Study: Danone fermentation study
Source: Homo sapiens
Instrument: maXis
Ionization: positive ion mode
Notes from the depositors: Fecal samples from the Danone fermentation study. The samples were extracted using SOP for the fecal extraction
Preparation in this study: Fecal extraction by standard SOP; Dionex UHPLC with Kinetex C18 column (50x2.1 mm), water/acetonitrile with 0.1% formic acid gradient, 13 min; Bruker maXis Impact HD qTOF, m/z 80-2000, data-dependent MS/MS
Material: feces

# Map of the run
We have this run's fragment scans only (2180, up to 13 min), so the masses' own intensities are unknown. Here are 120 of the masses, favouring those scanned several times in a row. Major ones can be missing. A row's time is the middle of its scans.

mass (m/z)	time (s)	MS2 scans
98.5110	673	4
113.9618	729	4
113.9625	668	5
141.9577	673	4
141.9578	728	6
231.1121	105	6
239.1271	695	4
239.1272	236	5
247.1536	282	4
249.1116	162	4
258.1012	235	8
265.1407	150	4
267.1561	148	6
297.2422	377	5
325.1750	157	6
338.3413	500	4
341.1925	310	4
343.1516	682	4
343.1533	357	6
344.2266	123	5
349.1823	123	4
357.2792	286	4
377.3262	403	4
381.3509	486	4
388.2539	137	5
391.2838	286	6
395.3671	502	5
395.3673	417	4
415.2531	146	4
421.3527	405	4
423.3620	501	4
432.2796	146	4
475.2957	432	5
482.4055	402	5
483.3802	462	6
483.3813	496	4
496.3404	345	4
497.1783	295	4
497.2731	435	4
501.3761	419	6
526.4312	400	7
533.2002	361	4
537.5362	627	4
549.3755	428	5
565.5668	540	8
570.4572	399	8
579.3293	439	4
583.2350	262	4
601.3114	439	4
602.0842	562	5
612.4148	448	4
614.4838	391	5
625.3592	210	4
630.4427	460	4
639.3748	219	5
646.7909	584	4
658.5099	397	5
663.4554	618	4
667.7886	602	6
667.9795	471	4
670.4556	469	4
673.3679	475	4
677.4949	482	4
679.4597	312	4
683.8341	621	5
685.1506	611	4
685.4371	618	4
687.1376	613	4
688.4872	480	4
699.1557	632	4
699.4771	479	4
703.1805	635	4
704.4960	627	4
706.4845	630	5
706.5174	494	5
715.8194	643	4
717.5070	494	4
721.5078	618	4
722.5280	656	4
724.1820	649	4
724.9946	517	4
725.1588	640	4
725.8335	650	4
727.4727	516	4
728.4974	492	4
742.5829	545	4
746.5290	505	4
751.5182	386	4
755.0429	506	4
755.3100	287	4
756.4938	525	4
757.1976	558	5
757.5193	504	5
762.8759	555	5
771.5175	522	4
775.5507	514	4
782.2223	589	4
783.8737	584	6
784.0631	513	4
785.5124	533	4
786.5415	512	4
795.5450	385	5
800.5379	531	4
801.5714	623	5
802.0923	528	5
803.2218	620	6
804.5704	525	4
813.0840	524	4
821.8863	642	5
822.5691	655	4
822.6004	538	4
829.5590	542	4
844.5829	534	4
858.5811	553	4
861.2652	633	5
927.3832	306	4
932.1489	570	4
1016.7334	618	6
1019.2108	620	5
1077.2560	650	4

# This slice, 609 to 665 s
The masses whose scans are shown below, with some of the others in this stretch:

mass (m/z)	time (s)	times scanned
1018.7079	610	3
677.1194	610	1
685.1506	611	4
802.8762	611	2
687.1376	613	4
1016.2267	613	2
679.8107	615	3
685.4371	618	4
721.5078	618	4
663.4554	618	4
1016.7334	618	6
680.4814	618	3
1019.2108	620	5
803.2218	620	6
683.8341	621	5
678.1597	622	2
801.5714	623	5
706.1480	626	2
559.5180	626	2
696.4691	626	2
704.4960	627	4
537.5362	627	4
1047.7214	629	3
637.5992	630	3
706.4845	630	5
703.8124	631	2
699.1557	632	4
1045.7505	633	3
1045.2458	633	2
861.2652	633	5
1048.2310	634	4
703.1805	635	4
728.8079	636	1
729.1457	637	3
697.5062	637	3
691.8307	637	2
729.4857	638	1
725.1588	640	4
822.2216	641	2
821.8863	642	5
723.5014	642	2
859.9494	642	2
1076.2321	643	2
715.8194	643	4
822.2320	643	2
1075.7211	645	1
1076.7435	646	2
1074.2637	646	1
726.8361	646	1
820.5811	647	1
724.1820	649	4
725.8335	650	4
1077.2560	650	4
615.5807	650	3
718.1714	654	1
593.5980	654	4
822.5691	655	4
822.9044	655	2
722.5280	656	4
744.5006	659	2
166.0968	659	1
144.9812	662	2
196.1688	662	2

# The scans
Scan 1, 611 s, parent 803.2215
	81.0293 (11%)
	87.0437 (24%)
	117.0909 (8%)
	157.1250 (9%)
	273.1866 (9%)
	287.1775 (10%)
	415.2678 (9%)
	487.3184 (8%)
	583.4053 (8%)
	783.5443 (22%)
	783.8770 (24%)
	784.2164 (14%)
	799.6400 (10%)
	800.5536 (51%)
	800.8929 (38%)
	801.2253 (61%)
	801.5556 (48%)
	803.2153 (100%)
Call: Low-mass fragments fit 117.0909 C6H13O2+, 87.0437 C4H7O2+.

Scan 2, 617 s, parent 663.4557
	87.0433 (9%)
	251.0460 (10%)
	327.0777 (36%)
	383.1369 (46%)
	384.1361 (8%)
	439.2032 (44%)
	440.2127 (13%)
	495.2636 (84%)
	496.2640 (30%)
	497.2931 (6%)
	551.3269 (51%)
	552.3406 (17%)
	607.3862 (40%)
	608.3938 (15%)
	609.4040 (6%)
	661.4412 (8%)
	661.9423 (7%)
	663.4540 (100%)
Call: [M+H]+ of C42H63O4P, probably Tris(2,4-di-tert-butylphenyl)phosphate, CC(C)(C)c1ccc(OP(=O)(Oc2ccc(C(C)(C)C)cc2C(C)(C)C)Oc2ccc(C(C)(C)C)cc2C(C)(C)C)c(C(C)(C)C)c1. (p = 0.79). Likely class: Organic phosphoric acids and derivatives.
Assigned peaks:
  663.4540: C42H64O4P+ precursor
  609.4040: C38H58O4P+ (loss of C4H6)
  551.3269: C34H48O4P+
  495.2636: C30H40O4P+
  440.2127: C26H33O4P+•
  439.2032: C26H32O4P+
  327.0777: C18H16O4P+
  251.0460: C12H12O4P+
Ranked candidates for C42H63O4P [M+H]+:
  Tris(2,4-di-tert-butylphenyl)phosphate, CC(C)(C)c1ccc(OP(=O)(Oc2ccc(C(C)(C)C)cc2C(C)(C)C)Oc2ccc(C(C)(C)C)cc2C(C)(C)C)c(C(C)(C)C)c1, p=79%
  other, p=21%

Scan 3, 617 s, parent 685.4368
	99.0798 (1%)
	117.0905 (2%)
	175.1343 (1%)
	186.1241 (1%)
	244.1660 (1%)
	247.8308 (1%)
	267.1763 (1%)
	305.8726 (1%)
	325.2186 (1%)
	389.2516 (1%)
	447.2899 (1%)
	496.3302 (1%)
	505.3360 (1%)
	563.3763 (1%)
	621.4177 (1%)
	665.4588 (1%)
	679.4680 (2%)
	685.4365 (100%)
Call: Appears at about the same time as scan 2, and together they fit one molecule, C42H63O4P, as [M+H]+ there and [M+Na]+ here. The ion is then C42H63NaO4P+.

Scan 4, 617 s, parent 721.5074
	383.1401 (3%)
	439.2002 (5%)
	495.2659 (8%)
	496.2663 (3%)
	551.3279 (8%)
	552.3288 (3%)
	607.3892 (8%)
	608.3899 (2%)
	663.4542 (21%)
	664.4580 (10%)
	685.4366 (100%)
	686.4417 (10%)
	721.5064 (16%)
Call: Tentative composition C44H70N2O4P+. This ion alone may not settle the call. Some main peaks are unassigned, so the spectrum may be mixed.

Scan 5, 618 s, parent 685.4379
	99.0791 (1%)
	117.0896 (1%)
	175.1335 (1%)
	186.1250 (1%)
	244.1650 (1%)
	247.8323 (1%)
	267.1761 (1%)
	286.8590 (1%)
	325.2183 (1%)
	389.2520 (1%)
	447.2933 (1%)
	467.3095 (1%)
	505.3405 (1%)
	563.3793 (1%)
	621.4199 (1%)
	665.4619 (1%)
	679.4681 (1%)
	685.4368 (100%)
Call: Comes out with scan 2, and together they fit one molecule, C42H63O4P, as [M+H]+ there and [M+Na]+ here. That would make the ion C42H63NaO4P+.

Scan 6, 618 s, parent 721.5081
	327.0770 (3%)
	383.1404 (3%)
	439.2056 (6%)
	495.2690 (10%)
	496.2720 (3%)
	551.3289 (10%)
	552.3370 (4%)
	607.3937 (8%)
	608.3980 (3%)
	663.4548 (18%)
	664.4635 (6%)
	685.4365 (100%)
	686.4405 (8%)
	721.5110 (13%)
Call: Tentative composition C44H70N2O4P+. This ion alone may not settle the call. Some main peaks are unassigned, so the spectrum may be mixed.

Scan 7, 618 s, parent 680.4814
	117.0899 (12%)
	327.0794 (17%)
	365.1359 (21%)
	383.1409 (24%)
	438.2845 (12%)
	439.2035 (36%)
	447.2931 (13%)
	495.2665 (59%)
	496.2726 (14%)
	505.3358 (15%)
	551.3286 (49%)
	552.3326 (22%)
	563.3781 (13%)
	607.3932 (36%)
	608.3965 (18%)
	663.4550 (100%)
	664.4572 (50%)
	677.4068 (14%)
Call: Appears at about the same time as scan 2, and together they fit one molecule, C42H63O4P, as [M+H]+ there and [M+NH4]+ here. [M+NH4]+ of C42H63O4P, probably Tris(2,4-di-tert-butylphenyl)phosphate, CC(C)(C)c1ccc(OP(=O)(Oc2ccc(C(C)(C)C)cc2C(C)(C)C)Oc2ccc(C(C)(C)C)cc2C(C)(C)C)c(C(C)(C)C)c1. (p = 0.74). Likely class: Organic phosphoric acids and derivatives.
Assigned peaks:
  663.4550: C42H64O4P+ (loss of NH3)
  607.3932: C38H56O4P+ (loss of C4H11N)
  551.3286: C34H48O4P+
  495.2665: C30H40O4P+
  439.2035: C26H32O4P+
  383.1409: C22H24O4P+
Ranked candidates for C42H63O4P [M+NH4]+:
  Tris(2,4-di-tert-butylphenyl)phosphate, CC(C)(C)c1ccc(OP(=O)(Oc2ccc(C(C)(C)C)cc2C(C)(C)C)Oc2ccc(C(C)(C)C)cc2C(C)(C)C)c(C(C)(C)C)c1, p=74%
  other, p=26%

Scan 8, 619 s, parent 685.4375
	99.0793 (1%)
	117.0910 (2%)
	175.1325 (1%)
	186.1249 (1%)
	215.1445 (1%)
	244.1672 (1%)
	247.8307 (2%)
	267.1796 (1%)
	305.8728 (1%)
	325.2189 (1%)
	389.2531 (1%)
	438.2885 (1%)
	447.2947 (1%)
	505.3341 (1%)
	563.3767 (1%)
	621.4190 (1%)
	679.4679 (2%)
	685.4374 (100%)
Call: Appears at about the same time as scan 2, and the two masses fit one molecule, C42H63O4P, as [M+H]+ there and [M+Na]+ here. The ion is then C42H63NaO4P+.

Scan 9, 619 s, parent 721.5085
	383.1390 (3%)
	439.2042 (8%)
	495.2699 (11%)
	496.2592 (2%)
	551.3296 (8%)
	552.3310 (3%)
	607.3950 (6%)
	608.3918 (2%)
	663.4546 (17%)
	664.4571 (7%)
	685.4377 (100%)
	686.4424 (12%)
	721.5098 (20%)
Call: Tentative composition C44H70N2O4P+. This ion alone may not settle the call. Some main peaks are unassigned, so the spectrum may be mixed.

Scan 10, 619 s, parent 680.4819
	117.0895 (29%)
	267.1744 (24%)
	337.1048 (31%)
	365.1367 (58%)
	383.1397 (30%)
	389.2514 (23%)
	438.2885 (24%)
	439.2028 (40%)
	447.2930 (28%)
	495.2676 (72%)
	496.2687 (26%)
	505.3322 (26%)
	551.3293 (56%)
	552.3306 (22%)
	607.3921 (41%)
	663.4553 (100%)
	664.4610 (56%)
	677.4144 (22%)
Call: Appears at about the same time as scan 2, and together they fit one molecule, C42H63O4P, as [M+H]+ there and [M+NH4]+ here. [M+NH4]+ of C42H63O4P, probably Tris(2,4-di-tert-butylphenyl)phosphate, CC(C)(C)c1ccc(OP(=O)(Oc2ccc(C(C)(C)C)cc2C(C)(C)C)Oc2ccc(C(C)(C)C)cc2C(C)(C)C)c(C(C)(C)C)c1. This scan alone may not settle the call. (p = 0.71).
Assigned peaks:
  664.4610: C42H65O4P+•
  663.4553: C42H64O4P+ (loss of NH3)
  607.3921: C38H56O4P+ (loss of C4H11N)
  551.3293: C34H48O4P+
  495.2676: C30H40O4P+
  439.2028: C26H32O4P+
  438.2885: C25H43O4P+•
  383.1397: C22H24O4P+
  267.1744: C19H23O+
Ranked candidates for C42H63O4P [M+NH4]+:
  Tris(2,4-di-tert-butylphenyl)phosphate, CC(C)(C)c1ccc(OP(=O)(Oc2ccc(C(C)(C)C)cc2C(C)(C)C)Oc2ccc(C(C)(C)C)cc2C(C)(C)C)c(C(C)(C)C)c1, p=71%
  other, p=29%

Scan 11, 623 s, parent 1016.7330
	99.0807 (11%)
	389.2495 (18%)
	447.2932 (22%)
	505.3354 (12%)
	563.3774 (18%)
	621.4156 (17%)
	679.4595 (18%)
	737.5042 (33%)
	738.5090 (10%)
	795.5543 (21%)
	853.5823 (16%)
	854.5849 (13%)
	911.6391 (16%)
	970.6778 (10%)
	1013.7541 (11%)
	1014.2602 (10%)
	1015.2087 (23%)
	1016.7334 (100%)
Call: Low-mass fragments fit 99.0807 C6H11O+.

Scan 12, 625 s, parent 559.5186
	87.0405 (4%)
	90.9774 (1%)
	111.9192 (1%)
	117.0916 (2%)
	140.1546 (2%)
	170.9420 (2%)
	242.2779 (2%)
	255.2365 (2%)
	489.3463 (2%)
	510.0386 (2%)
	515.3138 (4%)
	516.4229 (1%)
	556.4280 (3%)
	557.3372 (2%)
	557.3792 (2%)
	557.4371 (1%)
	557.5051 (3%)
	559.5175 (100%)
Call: Tentative composition C34H68N2NaO2+. This ion alone may not settle the call.

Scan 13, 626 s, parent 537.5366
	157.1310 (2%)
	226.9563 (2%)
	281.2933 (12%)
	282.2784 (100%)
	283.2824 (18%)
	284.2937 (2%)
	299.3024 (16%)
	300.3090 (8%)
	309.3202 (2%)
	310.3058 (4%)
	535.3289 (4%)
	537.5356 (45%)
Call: [M+H]+ of C34H68N2O2; a weak lead is N-[2-(hexadecanoylamino)ethyl]hexadecanamide, CCCCCCCCCCCCCCCC(=O)NCCNC(=O)CCCCCCCCCCCCCCC or something close to it. This scan alone may not settle the call. (p = 0.70).
Assigned peaks:
  537.5356: C34H69N2O2+ precursor
  282.2784: C18H36NO+
  281.2933: C18H37N2+

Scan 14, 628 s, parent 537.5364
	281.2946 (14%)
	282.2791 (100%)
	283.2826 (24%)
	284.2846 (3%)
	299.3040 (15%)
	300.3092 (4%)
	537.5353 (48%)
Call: [M+H]+ of C34H68N2O2; a weak lead is N-[2-(hexadecanoylamino)ethyl]hexadecanamide, CCCCCCCCCCCCCCCC(=O)NCCNC(=O)CCCCCCCCCCCCCCC or something close to it. (p = 0.68). Likely class: Fatty Acyls.
Assigned peaks:
  537.5353: C34H69N2O2+ precursor
  299.3040: C18H39N2O+
  282.2791: C18H36NO+
  281.2946: C18H37N2+

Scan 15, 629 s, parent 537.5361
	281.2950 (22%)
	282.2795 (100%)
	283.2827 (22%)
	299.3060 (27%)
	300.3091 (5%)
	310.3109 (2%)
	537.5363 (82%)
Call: [M+H]+ of C34H68N2O2; a weak lead is N-[2-(hexadecanoylamino)ethyl]hexadecanamide, CCCCCCCCCCCCCCCC(=O)NCCNC(=O)CCCCCCCCCCCCCCC or something close to it. (p = 0.68). Likely class: Fatty Acyls.
Assigned peaks:
  537.5363: C34H69N2O2+ precursor
  299.3060: C18H39N2O+
  282.2795: C18H36NO+
  281.2950: C18H37N2+

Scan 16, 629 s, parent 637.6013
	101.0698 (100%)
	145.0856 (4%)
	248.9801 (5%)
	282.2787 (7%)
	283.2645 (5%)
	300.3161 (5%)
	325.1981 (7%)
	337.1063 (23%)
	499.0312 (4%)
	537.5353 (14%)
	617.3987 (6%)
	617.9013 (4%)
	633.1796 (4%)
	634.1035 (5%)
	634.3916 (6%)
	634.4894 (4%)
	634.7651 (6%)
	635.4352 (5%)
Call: Reads as inorganic or metal-containing ion. This scan alone may not settle the call. (p = 0.76)

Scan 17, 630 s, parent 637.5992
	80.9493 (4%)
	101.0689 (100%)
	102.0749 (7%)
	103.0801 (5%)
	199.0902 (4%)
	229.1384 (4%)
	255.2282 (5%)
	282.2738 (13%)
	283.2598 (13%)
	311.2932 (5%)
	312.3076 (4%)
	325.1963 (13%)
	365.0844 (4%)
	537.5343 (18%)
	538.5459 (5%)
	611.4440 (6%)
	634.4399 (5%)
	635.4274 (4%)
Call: Reads as inorganic or metal-containing ion. This scan alone may not settle the call. (p = 0.77)

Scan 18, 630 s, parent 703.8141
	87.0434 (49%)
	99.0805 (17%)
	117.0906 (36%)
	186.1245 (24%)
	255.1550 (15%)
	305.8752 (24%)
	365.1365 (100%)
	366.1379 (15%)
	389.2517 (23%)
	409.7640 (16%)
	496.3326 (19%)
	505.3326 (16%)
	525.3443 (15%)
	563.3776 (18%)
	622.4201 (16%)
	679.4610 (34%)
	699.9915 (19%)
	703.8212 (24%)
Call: Low-mass fragments fit 99.0805 C6H11O+, 87.0434 C4H7O2+.

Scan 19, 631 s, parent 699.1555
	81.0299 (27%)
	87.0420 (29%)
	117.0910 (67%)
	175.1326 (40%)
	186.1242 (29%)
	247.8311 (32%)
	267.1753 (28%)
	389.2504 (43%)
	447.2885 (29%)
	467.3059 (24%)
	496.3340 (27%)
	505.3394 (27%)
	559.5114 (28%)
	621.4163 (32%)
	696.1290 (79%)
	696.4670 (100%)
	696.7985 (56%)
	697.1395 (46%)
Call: Low-mass fragments fit 117.0910 C6H13O2+.

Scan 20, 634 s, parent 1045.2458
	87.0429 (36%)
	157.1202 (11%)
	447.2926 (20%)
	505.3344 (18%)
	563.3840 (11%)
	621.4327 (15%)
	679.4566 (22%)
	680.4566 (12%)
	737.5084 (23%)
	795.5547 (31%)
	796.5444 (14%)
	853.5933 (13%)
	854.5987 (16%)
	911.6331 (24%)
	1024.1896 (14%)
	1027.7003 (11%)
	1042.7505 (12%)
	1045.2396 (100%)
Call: Not annotated.

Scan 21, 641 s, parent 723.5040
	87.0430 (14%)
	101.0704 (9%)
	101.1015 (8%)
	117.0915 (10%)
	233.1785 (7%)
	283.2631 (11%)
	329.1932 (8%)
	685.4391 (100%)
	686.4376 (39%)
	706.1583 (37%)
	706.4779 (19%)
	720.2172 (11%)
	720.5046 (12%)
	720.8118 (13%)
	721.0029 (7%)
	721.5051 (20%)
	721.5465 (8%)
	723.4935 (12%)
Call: Precursor loses NH3 to 706.4779. Low-mass fragments fit 117.0915 C6H13O2+, 101.0704 C4H9N2O+, 87.0430 C4H7O2+.

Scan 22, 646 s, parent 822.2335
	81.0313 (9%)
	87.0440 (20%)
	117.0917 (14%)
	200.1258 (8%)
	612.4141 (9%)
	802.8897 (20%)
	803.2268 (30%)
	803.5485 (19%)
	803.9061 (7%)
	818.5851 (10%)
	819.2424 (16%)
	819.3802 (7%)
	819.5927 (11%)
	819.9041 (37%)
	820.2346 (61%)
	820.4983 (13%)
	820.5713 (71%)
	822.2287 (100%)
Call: Low-mass fragments fit 117.0917 C6H13O2+, 87.0440 C4H7O2+.

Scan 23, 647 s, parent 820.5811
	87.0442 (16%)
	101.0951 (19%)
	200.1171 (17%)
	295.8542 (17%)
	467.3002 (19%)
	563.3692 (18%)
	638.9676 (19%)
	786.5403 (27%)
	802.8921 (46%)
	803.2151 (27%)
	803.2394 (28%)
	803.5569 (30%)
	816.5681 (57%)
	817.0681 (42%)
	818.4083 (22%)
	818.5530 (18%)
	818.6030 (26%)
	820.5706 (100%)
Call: Precursor loses NH3 to 803.5569. Low-mass fragments fit 87.0442 C4H7O2+.

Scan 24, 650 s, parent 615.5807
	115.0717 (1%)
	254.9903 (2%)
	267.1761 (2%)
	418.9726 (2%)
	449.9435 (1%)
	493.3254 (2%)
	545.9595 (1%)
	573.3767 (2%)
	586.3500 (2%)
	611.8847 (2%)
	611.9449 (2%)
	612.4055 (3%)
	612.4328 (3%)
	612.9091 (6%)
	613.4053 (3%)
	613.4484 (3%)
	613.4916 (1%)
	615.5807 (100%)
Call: Tentative composition C38H76N2NaO2+. This ion alone may not settle the call.

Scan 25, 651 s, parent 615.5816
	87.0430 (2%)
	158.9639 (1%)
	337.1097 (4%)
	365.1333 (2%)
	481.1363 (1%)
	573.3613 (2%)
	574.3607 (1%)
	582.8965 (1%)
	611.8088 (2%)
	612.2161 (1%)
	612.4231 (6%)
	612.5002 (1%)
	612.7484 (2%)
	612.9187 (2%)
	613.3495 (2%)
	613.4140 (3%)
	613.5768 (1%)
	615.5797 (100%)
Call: Tentative composition C38H76N2NaO2+. This ion alone may not settle the call.

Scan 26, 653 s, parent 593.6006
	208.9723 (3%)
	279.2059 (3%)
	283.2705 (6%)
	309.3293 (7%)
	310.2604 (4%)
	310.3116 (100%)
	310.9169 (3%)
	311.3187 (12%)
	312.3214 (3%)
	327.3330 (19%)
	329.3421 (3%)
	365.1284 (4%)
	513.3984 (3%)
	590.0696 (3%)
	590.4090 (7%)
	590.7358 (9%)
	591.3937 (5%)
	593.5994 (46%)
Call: [M+H]+ of C38H76N2O2; a weak lead is CCCCCCCCCCCCCCCCCC(=O)NCCNC(=O)CCCCCCCCCCCCCCCCC or something close to it. This scan alone may not settle the call. (p = 0.66).
Assigned peaks:
  593.5994: C38H77N2O2+ precursor
  310.3116: C20H40NO+

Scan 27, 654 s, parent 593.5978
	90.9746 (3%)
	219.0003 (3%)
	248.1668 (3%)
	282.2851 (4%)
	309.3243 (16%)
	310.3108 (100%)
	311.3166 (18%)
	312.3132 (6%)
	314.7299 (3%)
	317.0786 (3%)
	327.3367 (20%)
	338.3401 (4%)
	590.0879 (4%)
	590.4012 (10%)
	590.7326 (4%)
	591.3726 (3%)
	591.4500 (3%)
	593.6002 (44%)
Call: [M+H]+ of C38H76N2O2; probably CCCCCCCCCCCCCCCCCC(=O)NCCNC(=O)CCCCCCCCCCCCCCCCC or a near isomer. (p = 0.72). Likely class: Fatty Acyls.
Assigned peaks:
  593.6002: C38H77N2O2+ precursor
  338.3401: C22H44NO+
  327.3367: C20H43N2O+
  310.3108: C20H40NO+
  309.3243: C20H41N2+

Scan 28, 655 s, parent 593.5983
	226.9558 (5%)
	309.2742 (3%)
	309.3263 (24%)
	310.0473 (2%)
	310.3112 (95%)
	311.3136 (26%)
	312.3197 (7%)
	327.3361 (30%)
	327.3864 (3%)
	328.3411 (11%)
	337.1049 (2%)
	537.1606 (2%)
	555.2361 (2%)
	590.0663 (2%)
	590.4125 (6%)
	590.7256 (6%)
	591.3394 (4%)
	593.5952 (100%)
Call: [M+H]+ of C38H76N2O2; a weak lead is CCCCCCCCCCCCCCCCCC(=O)NCCNC(=O)CCCCCCCCCCCCCCCCC or something close to it. This scan alone may not settle the call. (p = 0.62).
Assigned peaks:
  593.5952: C38H77N2O2+ precursor
  327.3361: C20H43N2O+
  310.3112: C20H40NO+
  309.3263: C20H41N2+

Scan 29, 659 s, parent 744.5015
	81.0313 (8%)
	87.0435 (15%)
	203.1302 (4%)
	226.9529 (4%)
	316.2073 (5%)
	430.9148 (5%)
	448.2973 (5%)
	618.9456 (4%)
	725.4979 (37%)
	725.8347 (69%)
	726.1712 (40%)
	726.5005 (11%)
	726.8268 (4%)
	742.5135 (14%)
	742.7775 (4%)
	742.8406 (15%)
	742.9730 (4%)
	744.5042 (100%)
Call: Low-mass fragments fit 87.0435 C4H7O2+.

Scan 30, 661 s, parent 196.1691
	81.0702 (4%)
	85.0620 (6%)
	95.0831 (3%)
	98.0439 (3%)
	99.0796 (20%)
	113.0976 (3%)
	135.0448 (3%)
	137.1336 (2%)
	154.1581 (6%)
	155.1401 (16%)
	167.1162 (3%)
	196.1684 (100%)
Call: Ion formula C12H22NO+; adduct and structure open. This scan alone may not settle the call.

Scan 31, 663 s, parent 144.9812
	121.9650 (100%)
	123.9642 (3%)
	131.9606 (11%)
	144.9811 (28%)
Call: Reads as inorganic or metal-containing ion. (p = 0.80)

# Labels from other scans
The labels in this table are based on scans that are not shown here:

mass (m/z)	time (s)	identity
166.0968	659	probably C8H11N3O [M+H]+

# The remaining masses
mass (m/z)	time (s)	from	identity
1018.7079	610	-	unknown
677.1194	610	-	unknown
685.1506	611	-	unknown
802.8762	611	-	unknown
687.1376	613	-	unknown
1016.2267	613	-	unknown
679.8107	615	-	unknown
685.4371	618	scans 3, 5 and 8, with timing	probably [M+Na]+ of the molecule that gives 663.4554 (likely Tris(2,4-di-tert-butylphenyl)phosphate), usually a lab contaminant
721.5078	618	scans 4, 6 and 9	tentatively C44H70N2O4P+ (the spectrum may be mixed)
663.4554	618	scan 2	likely Tris(2,4-di-tert-butylphenyl)phosphate, C42H63O4P [M+H]+, usually a lab contaminant
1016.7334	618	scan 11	unknown
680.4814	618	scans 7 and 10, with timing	probably [M+NH4]+ of the molecule that gives 663.4554 (likely Tris(2,4-di-tert-butylphenyl)phosphate), usually a lab contaminant
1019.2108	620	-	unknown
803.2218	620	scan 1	unknown
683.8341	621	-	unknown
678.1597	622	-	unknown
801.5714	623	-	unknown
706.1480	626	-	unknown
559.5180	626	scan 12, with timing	probably [M+Na]+ of the molecule that gives 537.5362 (tentatively N-[2-(hexadecanoylamino)ethyl]hexadecanamide or an isomer), usually a lab contaminant
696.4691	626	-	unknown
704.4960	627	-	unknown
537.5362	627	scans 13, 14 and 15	tentatively N-[2-(hexadecanoylamino)ethyl]hexadecanamide or an isomer, C34H68N2O2 [M+H]+, usually a lab contaminant
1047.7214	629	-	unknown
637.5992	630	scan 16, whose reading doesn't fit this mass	unknown
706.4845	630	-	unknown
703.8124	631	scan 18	unknown
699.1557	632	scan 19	unknown
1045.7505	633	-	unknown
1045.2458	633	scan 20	unknown
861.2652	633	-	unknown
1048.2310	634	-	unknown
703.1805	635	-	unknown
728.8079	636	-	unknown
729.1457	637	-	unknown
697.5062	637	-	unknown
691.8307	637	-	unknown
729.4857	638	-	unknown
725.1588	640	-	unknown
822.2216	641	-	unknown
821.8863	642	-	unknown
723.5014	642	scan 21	unknown
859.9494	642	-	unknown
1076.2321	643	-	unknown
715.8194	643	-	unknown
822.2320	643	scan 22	unknown
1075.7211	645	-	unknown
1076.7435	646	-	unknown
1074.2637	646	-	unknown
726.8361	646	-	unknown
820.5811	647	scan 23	unknown
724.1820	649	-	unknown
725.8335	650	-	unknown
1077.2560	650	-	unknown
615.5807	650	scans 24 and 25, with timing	probably [M+Na]+ of the molecule that gives 593.5980 (C38H76N2O2), usually a lab contaminant
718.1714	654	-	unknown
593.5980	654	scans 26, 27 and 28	likely CCCCCCCCCCCCCCCCCC(=O)NCCNC(=O)CCCCCCCCCCCCCCCCC or an isomer, C38H76N2O2 [M+H]+, usually a lab contaminant
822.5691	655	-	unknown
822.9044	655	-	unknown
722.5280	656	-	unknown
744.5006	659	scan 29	unknown
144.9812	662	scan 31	probably an inorganic or metal-containing ion
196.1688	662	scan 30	probably C12H22NO+

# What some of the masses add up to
- At 618 s, 3 masses probably come from one molecule, likely Tris(2,4-di-tert-butylphenyl)phosphate (C42H63O4P), usually a lab contaminant: 663.4554 [M+H]+, 685.4371 [M+Na]+ and 680.4814 [M+NH4]+.
- At 627 s, 2 masses probably come from one molecule, tentatively N-[2-(hexadecanoylamino)ethyl]hexadecanamide or an isomer (C34H68N2O2), usually a lab contaminant: 537.5362 [M+H]+ and 559.5180 [M+Na]+.
- At 654 s, 2 masses probably come from one molecule, likely CCCCCCCCCCCCCCCCCC(=O)NCCNC(=O)CCCCCCCCCCCCCCCCC or an isomer (C38H76N2O2), usually a lab contaminant: 593.5980 [M+H]+ and 615.5807 [M+Na]+.